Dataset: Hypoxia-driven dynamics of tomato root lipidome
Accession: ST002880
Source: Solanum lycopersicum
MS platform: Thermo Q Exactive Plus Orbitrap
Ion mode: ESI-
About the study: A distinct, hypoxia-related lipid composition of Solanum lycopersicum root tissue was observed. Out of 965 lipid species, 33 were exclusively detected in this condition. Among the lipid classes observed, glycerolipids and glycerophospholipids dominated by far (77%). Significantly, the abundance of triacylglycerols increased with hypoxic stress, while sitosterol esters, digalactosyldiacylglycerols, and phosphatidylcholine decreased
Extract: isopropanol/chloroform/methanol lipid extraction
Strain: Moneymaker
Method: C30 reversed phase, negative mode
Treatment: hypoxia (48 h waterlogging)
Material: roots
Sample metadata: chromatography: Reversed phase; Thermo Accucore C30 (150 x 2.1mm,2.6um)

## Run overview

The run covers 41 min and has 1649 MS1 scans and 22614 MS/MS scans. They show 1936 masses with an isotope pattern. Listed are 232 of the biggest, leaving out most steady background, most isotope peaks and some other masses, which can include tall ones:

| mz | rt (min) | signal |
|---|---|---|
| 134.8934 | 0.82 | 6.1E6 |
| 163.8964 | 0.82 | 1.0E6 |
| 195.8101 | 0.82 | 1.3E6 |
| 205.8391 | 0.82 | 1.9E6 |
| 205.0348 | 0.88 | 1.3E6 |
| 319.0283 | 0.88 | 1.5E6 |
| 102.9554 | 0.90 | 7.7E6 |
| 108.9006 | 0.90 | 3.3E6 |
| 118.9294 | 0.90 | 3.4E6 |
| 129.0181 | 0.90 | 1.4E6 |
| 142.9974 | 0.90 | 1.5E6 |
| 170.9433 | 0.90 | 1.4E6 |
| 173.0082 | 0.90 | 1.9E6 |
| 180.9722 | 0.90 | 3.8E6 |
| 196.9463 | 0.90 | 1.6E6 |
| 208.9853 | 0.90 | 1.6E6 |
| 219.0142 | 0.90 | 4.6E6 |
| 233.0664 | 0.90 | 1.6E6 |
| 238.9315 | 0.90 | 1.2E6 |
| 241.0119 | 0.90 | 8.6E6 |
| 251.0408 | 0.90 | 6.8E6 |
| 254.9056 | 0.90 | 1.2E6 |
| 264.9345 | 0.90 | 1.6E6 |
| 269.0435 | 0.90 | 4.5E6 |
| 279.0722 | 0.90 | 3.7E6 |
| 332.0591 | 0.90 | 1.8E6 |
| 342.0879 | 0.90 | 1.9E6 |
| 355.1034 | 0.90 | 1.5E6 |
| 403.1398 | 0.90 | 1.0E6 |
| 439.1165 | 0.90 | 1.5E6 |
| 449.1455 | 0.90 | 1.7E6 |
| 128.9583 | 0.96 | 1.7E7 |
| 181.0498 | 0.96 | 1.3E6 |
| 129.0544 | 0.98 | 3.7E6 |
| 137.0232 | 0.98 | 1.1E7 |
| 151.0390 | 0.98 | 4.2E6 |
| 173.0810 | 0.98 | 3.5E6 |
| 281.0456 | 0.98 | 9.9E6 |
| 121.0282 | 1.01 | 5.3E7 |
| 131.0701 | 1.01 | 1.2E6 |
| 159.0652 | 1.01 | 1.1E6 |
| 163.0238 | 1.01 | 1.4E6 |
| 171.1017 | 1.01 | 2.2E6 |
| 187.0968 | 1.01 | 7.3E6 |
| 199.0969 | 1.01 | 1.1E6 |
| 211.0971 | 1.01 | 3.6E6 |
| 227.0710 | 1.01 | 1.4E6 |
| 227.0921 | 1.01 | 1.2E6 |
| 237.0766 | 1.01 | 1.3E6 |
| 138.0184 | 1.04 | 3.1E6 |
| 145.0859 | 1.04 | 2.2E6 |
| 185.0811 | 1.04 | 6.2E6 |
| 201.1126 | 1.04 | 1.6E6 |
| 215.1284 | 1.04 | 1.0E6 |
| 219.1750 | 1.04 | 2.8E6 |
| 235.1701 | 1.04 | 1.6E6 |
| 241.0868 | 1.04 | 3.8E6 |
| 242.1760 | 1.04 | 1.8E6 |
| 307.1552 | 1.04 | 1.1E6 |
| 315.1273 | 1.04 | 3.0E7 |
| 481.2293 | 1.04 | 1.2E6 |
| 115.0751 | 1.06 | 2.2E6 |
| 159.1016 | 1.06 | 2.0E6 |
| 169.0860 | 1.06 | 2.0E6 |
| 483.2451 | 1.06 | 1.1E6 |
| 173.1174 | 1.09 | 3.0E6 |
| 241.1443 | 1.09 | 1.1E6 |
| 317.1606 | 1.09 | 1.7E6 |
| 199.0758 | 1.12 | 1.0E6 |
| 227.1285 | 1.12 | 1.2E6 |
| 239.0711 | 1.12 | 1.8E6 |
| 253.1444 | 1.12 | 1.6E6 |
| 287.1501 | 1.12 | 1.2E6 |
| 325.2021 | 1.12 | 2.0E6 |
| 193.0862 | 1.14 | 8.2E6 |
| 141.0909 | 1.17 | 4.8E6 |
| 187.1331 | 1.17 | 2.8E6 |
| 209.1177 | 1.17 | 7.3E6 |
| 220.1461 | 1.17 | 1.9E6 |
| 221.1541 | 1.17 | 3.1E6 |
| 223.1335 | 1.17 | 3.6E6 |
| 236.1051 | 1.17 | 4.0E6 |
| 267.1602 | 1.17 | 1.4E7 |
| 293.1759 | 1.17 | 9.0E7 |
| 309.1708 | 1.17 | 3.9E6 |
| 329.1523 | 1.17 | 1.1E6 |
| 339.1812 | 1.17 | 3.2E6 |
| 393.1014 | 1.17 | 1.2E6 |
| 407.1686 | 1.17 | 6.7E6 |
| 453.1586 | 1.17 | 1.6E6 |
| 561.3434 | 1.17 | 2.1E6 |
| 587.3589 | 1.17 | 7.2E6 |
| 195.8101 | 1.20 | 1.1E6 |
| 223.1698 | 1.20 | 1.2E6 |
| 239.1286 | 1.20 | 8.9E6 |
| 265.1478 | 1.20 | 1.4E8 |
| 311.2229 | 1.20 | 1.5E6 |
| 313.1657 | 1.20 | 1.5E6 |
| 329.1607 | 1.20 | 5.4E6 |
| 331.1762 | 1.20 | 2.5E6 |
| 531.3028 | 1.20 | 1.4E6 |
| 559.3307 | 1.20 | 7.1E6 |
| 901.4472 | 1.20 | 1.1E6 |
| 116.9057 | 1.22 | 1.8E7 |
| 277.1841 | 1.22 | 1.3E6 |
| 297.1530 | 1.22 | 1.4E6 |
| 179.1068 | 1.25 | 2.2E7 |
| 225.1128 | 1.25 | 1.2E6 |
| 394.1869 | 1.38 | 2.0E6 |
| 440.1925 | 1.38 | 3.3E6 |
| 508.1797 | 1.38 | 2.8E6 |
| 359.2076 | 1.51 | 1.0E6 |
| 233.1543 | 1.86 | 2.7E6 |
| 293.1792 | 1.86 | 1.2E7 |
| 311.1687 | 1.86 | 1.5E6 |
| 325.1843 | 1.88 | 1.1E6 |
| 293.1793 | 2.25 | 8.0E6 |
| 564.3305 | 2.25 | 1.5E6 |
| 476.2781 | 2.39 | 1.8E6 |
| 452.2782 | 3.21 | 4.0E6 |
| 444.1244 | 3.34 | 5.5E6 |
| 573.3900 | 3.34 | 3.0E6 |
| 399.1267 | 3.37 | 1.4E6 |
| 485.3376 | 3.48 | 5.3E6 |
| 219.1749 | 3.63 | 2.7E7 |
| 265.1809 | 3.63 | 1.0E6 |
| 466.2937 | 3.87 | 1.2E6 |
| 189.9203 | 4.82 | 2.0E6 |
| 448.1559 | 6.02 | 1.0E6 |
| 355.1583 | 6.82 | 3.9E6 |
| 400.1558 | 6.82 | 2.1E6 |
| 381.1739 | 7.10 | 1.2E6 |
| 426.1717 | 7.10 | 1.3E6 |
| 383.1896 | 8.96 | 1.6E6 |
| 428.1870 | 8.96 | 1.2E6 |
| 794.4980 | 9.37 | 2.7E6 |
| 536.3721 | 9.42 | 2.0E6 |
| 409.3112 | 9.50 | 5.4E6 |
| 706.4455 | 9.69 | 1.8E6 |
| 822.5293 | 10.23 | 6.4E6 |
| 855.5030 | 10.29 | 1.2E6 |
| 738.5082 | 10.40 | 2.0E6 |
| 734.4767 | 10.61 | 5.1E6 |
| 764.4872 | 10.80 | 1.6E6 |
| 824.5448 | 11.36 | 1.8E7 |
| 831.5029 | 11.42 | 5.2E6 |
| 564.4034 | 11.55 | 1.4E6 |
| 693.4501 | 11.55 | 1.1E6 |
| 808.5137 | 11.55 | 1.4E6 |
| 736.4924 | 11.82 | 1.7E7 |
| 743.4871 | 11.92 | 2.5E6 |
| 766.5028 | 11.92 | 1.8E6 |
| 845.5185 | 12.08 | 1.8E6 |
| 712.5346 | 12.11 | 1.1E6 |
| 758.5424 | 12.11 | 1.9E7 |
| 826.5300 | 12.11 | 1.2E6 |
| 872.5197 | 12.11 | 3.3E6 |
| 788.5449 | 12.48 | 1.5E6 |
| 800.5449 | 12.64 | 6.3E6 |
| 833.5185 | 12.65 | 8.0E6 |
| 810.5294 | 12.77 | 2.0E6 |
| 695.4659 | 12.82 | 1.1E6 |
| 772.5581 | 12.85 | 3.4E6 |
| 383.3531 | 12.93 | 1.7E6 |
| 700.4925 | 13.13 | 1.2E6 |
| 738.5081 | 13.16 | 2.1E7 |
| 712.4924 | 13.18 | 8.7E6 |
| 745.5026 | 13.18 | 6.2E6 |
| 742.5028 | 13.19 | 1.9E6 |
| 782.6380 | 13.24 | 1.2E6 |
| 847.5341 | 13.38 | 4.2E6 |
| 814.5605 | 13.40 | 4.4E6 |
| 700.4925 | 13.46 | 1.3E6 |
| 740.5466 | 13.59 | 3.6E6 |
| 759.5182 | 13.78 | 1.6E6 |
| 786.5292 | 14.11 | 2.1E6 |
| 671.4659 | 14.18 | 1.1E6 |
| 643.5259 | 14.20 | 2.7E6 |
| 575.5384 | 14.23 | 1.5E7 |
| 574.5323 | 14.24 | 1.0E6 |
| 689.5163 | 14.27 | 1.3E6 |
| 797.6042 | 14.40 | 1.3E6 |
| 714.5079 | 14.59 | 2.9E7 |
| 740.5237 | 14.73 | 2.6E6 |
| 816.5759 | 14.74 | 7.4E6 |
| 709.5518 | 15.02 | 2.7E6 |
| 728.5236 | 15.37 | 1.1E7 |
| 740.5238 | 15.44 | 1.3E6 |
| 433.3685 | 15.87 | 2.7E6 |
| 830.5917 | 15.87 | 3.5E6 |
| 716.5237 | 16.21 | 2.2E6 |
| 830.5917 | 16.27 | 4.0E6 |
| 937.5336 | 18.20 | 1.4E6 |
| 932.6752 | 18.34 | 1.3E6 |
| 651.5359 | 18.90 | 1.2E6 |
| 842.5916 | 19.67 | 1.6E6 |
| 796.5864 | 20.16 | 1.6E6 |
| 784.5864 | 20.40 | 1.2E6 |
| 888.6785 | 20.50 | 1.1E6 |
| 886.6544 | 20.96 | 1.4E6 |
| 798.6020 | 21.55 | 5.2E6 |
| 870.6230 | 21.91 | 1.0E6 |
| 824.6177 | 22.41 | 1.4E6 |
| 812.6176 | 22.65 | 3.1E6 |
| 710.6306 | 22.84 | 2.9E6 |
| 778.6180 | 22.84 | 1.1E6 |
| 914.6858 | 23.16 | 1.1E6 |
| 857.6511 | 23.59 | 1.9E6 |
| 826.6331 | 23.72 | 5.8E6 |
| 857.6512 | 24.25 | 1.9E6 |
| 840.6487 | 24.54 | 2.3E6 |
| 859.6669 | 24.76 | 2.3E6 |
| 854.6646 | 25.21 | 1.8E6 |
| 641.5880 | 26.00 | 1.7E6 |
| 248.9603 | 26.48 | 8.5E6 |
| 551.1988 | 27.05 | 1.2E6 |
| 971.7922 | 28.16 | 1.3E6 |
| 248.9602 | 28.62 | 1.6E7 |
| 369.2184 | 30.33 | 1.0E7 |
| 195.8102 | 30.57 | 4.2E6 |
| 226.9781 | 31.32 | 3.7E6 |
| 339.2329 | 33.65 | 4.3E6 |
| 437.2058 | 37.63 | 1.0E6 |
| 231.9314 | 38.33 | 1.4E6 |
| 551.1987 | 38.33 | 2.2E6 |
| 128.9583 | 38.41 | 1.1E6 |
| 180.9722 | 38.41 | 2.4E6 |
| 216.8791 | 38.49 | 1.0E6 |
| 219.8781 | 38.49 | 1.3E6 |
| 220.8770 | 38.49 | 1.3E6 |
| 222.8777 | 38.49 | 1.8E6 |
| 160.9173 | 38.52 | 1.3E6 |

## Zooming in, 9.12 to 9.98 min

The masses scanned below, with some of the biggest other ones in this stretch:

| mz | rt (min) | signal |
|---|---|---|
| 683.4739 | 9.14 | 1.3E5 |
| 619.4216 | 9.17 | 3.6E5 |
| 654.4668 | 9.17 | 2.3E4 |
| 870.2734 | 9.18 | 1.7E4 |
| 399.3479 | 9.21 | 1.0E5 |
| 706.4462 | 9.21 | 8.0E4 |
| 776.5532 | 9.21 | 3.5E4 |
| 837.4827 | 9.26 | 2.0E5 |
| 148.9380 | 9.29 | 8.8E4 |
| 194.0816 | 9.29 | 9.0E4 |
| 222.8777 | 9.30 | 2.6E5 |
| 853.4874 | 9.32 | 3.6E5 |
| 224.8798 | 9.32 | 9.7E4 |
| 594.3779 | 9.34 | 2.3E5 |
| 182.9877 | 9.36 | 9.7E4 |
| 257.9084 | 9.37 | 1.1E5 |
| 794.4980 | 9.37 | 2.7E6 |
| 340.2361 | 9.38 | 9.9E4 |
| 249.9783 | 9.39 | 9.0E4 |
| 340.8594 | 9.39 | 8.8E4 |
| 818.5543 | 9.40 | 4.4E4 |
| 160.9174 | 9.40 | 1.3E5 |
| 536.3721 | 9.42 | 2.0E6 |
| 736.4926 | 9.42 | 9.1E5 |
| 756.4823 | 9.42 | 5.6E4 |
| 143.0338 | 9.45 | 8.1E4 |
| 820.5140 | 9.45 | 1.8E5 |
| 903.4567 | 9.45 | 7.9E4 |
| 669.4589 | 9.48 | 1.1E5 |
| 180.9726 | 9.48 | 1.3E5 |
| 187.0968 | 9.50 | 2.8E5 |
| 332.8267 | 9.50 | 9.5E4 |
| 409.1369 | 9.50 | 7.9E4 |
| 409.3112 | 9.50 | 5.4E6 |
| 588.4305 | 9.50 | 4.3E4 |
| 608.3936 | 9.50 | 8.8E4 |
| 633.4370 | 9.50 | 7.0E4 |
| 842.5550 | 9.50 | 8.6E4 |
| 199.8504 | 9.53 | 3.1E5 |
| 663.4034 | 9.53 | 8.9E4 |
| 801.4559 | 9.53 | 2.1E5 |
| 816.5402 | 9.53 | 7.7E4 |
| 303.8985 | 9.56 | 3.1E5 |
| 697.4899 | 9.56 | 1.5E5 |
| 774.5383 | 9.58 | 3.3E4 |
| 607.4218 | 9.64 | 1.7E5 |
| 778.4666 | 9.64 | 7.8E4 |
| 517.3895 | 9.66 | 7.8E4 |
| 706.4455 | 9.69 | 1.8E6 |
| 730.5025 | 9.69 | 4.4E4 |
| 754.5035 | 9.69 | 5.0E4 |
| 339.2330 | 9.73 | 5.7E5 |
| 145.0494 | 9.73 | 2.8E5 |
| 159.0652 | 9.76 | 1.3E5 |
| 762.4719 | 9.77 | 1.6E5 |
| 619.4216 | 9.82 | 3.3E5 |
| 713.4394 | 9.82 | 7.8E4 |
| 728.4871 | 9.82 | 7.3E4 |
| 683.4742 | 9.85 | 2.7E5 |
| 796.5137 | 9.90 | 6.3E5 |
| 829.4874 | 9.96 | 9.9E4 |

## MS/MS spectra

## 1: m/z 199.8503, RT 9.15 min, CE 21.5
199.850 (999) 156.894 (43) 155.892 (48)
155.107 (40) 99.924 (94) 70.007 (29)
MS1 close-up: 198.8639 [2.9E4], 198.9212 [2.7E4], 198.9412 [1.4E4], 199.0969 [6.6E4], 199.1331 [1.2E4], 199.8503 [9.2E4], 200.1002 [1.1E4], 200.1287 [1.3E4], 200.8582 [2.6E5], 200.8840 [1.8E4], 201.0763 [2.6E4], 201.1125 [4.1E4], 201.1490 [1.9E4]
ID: Likely inorganic or metal-containing ion. (p = 0.80)

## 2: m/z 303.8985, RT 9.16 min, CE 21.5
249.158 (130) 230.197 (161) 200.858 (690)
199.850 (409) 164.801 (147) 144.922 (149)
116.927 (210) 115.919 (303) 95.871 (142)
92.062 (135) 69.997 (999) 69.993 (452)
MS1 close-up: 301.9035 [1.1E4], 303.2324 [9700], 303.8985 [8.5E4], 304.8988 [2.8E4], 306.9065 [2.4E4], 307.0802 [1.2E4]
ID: Likely inorganic or metal-containing ion. (p = 0.80)

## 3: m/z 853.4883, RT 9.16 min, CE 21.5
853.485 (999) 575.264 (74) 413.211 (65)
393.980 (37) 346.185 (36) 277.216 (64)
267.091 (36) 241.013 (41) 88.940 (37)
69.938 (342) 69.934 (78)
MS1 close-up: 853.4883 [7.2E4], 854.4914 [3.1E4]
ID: Best ion formula, uncertain: C45H74O13P-.

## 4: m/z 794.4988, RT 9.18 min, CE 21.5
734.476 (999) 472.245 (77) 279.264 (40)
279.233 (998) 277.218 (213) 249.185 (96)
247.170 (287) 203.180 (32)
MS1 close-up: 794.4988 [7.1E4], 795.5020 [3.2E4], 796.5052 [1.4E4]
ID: [M+HCOO]- of PC 34:6, C42H72NO8P (rule-based lipid annotation). Only the total of carbons and double bonds is known.
Assigned peaks:
  m/z 247.170 C16H23O2-
  m/z 249.185 C16H25O2-
  m/z 279.233 C18H31O2-
  m/z 734.476 C41H69NO8P- (loss of C2H4O2)

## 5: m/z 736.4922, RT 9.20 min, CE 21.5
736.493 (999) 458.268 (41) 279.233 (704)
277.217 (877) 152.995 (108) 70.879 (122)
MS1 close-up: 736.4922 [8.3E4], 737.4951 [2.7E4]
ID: Ion C41H71NO8P-, likely [M-H]- of C41H72NO8P; structure open. (p = 0.98). Class: Glycerophospholipids.
Assigned peaks:
  m/z 152.995 C3H6O5P-
  m/z 277.217 C18H29O2-
  m/z 279.233 C18H31O2-
  m/z 458.268 C23H41NO6P-
  m/z 736.493 precursor

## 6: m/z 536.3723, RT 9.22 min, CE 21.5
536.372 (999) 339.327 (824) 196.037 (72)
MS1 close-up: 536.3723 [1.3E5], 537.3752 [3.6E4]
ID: Level 3: LPE 22:0 | C27H56NO7P | [M-H]-.
Assigned peaks:
  m/z 196.037 C5H11NO5P-
  m/z 339.327 C22H43O2- (loss of C5H12NO5P)
  m/z 536.372 precursor

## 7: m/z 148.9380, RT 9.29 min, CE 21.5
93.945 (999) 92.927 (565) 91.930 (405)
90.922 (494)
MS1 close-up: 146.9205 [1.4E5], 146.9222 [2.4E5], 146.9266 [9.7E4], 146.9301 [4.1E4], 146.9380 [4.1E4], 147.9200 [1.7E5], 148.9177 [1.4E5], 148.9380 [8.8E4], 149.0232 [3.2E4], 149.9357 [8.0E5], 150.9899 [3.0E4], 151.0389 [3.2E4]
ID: Likely inorganic or metal-containing ion. (p = 0.80) The spectrum may be mixed.

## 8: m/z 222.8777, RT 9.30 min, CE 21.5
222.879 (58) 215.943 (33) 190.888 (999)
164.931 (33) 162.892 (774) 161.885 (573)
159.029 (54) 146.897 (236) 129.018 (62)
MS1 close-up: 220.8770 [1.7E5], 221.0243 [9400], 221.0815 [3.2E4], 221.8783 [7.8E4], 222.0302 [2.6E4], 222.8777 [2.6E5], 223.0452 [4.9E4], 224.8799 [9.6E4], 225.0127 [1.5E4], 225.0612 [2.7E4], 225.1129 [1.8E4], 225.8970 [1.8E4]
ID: Likely inorganic or metal-containing ion. (p = 0.80)

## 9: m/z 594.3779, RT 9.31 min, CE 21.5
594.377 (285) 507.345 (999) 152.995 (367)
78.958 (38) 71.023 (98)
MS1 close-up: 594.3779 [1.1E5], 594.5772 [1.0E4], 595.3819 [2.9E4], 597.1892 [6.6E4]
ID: Likely the lipid PS O-23:0 (C29H58NO9P, [M-H]-). (p = 0.83).
Assigned peaks:
  m/z 152.995 C3H6O5P-
  m/z 507.345 C26H52O7P- (loss of C3H5NO2)
  m/z 594.377 precursor

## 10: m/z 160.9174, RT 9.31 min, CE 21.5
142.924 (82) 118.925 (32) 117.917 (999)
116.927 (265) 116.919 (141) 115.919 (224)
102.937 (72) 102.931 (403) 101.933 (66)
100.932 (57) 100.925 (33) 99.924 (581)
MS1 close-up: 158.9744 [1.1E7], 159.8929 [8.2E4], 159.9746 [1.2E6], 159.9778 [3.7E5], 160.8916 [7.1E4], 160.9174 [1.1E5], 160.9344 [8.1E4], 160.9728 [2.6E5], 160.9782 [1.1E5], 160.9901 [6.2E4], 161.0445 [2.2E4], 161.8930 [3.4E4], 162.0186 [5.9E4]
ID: Likely inorganic or metal-containing ion. (p = 0.80) The spectrum may be mixed.

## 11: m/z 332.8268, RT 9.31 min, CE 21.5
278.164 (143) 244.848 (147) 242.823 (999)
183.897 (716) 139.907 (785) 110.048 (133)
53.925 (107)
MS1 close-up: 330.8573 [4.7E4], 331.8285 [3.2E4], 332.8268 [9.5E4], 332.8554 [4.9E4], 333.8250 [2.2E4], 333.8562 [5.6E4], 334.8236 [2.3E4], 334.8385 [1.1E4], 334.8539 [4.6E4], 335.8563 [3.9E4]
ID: Likely inorganic or metal-containing ion. (p = 0.80)

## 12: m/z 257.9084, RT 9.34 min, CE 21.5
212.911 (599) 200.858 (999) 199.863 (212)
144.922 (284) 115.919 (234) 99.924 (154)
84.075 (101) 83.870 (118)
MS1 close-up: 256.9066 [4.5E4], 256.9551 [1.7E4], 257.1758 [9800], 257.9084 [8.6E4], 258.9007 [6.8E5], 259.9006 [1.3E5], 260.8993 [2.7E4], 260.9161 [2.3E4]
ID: Likely inorganic or metal-containing ion. (p = 0.80)

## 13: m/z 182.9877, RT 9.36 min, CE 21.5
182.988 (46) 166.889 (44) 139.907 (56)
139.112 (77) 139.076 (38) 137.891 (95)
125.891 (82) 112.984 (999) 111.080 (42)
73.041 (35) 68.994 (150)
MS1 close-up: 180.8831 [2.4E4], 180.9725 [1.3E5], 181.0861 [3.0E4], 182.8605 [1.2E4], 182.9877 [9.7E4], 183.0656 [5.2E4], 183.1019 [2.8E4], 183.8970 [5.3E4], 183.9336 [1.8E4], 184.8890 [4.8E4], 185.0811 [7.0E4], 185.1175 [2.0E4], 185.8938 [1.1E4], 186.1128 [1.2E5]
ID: Likely inorganic or metal-containing ion. (p = 0.80)

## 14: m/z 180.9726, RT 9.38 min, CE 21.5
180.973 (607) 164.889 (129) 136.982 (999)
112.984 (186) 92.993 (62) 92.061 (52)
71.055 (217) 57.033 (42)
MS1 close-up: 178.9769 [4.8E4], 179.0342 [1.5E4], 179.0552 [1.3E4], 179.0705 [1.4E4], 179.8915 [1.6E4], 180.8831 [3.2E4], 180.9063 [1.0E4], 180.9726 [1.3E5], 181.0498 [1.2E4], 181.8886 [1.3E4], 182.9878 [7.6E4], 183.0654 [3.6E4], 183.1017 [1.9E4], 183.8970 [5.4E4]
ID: Likely inorganic or metal-containing ion. (p = 0.80)

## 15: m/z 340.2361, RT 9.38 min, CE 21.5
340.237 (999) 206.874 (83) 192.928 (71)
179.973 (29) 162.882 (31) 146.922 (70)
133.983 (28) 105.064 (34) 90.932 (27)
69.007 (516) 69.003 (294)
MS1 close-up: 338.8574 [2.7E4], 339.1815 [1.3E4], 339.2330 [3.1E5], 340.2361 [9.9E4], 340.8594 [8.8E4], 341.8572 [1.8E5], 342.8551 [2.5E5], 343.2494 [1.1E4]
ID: Best ion formula, uncertain: C23H31O2-. What was isolated is the M+1 isotope of that ion.

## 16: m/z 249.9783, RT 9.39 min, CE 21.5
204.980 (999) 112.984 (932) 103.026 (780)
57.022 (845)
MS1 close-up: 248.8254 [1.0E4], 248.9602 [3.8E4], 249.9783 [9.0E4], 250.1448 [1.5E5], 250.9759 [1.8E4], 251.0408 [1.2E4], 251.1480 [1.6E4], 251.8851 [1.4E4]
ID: Likely inorganic or metal-containing ion. A better scan would help confirm this. (p = 0.78) The spectrum may be mixed.

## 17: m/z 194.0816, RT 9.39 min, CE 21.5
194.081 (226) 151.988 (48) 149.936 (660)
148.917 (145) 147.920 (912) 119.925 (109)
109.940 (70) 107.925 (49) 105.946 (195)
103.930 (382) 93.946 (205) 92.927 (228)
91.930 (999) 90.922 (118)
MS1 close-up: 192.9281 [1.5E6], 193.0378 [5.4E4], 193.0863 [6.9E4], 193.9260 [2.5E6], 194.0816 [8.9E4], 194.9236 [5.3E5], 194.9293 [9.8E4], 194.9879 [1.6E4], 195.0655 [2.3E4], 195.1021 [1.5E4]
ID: Likely inorganic or metal-containing ion. (p = 0.80) The spectrum may be mixed.

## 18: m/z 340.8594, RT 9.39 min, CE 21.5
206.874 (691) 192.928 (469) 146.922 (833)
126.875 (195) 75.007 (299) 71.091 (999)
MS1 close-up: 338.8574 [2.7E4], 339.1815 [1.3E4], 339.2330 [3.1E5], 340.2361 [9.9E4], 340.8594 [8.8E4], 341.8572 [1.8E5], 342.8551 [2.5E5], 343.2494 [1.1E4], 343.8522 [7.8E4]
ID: Likely inorganic or metal-containing ion. A better scan would help confirm this. (p = 0.78) The spectrum may be mixed.

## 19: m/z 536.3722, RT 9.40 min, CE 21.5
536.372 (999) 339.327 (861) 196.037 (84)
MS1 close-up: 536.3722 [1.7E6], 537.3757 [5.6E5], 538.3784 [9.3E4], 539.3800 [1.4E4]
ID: Tentatively the lipid LPE 22:0 (C27H56NO7P, [M-H]-). (p = 0.67).
Assigned peaks:
  m/z 196.037 C5H11NO5P-
  m/z 339.327 C22H43O2- (loss of C5H12NO5P)
  m/z 536.372 precursor

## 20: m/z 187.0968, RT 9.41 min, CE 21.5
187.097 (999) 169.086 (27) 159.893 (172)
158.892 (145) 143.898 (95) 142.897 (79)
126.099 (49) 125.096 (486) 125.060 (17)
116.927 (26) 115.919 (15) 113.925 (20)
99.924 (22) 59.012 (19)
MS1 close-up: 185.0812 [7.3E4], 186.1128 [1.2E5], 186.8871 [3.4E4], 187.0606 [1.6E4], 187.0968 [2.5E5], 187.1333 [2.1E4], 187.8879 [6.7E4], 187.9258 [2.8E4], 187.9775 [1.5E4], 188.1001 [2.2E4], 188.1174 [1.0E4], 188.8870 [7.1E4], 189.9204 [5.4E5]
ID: Likely inorganic or metal-containing ion. A better scan would help confirm this. (p = 0.78)

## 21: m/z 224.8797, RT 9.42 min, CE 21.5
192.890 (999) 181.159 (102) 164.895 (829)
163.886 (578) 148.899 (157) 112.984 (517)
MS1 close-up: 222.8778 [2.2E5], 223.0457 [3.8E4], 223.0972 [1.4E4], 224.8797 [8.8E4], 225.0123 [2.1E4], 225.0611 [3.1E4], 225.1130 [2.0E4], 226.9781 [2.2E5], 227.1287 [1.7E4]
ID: Likely inorganic or metal-containing ion. (p = 0.80)

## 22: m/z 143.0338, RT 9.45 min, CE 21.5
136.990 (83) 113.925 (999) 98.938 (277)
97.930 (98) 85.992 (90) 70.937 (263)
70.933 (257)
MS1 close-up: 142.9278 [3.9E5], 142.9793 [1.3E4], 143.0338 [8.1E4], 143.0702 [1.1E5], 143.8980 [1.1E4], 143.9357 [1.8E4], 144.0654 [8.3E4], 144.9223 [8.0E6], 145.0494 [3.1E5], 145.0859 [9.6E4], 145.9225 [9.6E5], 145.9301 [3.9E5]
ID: Likely inorganic or metal-containing ion. A better scan would help confirm this. (p = 0.78) The spectrum may be mixed.

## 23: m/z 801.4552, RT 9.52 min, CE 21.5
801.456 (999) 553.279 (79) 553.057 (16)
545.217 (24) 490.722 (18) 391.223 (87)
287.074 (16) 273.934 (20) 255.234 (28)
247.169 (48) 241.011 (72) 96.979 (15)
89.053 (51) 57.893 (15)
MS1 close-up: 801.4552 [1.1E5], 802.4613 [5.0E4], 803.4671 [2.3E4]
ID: phosphatidylinositol; PI 16:0_16:4; C41H71O13P; [M-H]-. Double-bond positions are not determined.
Assigned peaks:
  m/z 241.011 C6H10O8P-
  m/z 255.234 C16H31O2-
  m/z 553.279 C25H46O11P-
  m/z 801.456 precursor

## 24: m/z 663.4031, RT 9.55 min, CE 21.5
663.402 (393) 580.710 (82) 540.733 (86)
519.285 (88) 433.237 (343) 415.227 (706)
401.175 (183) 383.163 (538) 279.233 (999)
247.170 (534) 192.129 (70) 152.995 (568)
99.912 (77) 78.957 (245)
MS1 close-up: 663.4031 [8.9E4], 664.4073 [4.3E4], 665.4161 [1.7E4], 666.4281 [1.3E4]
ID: The fragments point to phosphatidic acid: PA 16:4_18:2, C37H61O8P, [M-H]-.
Assigned peaks:
  m/z 247.170 C16H23O2-
  m/z 279.233 C18H31O2-
  m/z 383.163 C19H28O6P-
  m/z 663.402 precursor

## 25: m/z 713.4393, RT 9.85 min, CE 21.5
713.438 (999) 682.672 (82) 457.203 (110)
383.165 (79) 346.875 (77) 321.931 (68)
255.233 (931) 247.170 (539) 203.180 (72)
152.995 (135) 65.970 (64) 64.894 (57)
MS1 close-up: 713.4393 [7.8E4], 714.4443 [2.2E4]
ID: phosphatidylglycerol (or its isomer BMP); PG 16:0_16:4; C38H67O10P; [M-H]-.
Assigned peaks:
  m/z 152.995 C3H6O5P-
  m/z 203.180 C15H23-
  m/z 247.170 C16H23O2-
  m/z 255.233 C16H31O2-
  m/z 383.165 C26H23O3-
  m/z 713.438 precursor

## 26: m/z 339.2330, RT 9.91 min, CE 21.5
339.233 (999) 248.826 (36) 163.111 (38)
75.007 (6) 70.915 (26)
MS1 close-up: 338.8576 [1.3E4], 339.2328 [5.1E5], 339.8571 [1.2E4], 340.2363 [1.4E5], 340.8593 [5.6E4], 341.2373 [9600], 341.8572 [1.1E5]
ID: The ion is C23H31O2-.

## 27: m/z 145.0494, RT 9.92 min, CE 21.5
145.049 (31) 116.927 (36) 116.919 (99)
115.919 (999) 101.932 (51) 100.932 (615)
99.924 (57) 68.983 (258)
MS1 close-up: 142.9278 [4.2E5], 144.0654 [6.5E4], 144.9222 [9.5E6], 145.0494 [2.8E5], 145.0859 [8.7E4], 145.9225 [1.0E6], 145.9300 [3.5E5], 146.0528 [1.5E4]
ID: Likely inorganic or metal-containing ion. (p = 0.80) The spectrum may be mixed.

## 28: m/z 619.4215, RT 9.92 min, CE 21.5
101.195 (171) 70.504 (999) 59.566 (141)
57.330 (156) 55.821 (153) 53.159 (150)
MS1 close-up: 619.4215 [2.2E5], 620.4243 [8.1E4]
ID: Best ion formula, uncertain: C36H59O8-. A better scan would help confirm this. Some main peaks are unassigned, so the spectrum may be mixed.

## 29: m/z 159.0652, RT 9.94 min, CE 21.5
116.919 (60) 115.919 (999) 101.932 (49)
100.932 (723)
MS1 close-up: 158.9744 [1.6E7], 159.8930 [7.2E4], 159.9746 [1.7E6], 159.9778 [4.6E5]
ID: Likely inorganic or metal-containing ion. (p = 0.80) The spectrum may be mixed.

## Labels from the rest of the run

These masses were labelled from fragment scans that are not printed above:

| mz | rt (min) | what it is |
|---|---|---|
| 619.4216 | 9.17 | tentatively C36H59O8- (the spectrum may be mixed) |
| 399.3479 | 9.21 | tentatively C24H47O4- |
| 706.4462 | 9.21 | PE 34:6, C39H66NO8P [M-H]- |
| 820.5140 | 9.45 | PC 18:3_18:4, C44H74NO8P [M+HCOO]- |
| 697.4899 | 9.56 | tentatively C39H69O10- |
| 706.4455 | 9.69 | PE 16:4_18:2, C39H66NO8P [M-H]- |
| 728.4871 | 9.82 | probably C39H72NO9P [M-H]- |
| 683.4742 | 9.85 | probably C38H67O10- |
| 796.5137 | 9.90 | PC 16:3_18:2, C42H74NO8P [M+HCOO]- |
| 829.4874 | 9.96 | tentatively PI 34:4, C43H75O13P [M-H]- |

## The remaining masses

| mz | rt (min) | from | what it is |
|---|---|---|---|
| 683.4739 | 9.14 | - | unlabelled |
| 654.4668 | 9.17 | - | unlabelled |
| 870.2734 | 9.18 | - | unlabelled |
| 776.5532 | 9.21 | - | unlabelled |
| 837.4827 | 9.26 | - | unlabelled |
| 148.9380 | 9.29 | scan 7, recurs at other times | probably an inorganic or metal-containing ion (perhaps background, or a peak's tail) |
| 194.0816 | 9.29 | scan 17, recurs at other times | probably an inorganic or metal-containing ion (perhaps background, or a peak's tail) |
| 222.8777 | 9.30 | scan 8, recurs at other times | probably an inorganic or metal-containing ion (perhaps background, or a peak's tail) |
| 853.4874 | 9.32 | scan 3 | tentatively C45H74O13P- |
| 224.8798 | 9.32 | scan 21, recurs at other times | probably an inorganic or metal-containing ion (perhaps background, or a peak's tail) |
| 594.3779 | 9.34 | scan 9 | likely PS O-23:0, C29H58NO9P [M-H]- |
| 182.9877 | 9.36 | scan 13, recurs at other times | probably an inorganic or metal-containing ion (perhaps background, or a peak's tail) |
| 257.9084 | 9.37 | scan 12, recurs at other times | probably an inorganic or metal-containing ion (perhaps background, or a peak's tail) |
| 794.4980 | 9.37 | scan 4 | PC 34:6, C42H72NO8P [M+HCOO]- |
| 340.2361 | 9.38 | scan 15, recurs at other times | perhaps an isotope peak of C23H31O2- (perhaps background, or a peak's tail) |
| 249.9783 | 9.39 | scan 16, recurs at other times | probably an inorganic or metal-containing ion (perhaps background, or a peak's tail) |
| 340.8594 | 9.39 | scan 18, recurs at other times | probably an inorganic or metal-containing ion (perhaps background, or a peak's tail) |
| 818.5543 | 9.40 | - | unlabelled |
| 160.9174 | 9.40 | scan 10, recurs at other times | probably an inorganic or metal-containing ion (perhaps background, or a peak's tail) |
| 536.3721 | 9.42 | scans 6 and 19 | LPE 22:0, C27H56NO7P [M-H]- |
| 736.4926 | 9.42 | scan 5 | probably C41H72NO8P [M-H]- |
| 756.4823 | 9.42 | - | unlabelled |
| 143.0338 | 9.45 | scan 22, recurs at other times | probably an inorganic or metal-containing ion (perhaps background, or a peak's tail) |
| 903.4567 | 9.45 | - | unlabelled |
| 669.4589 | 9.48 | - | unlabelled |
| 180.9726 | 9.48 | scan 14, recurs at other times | probably an inorganic or metal-containing ion (perhaps background, or a peak's tail) |
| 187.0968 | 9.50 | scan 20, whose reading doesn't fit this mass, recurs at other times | unlabelled (perhaps background, or a peak's tail) |
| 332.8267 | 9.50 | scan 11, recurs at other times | probably an inorganic or metal-containing ion (perhaps background, or a peak's tail) |
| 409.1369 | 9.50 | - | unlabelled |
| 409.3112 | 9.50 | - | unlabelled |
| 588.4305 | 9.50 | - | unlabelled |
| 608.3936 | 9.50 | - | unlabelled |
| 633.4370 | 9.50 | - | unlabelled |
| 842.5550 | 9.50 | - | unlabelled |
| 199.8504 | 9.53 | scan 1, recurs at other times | probably an inorganic or metal-containing ion (perhaps background, or a peak's tail) |
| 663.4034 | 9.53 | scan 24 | PA 16:4_18:2, C37H61O8P [M-H]- |
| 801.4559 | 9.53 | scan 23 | PI 16:0_16:4, C41H71O13P [M-H]- |
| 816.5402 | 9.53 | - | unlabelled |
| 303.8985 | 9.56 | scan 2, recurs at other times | probably an inorganic or metal-containing ion (perhaps background, or a peak's tail) |
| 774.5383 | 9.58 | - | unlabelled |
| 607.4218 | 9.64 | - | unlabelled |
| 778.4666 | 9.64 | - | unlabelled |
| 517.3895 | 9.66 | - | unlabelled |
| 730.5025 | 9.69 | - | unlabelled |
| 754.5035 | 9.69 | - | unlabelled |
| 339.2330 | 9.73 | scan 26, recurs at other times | probably C23H31O2- (perhaps background, or a peak's tail) |
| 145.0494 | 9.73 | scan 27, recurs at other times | probably an inorganic or metal-containing ion (perhaps background, or a peak's tail) |
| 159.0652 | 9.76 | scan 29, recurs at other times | probably an inorganic or metal-containing ion (perhaps background, or a peak's tail) |
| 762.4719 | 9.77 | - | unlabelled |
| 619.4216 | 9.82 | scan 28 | tentatively C36H59O8- (the spectrum may be mixed) |
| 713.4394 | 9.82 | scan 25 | PG 16:0_16:4 or its isomer BMP, C38H67O10P [M-H]- |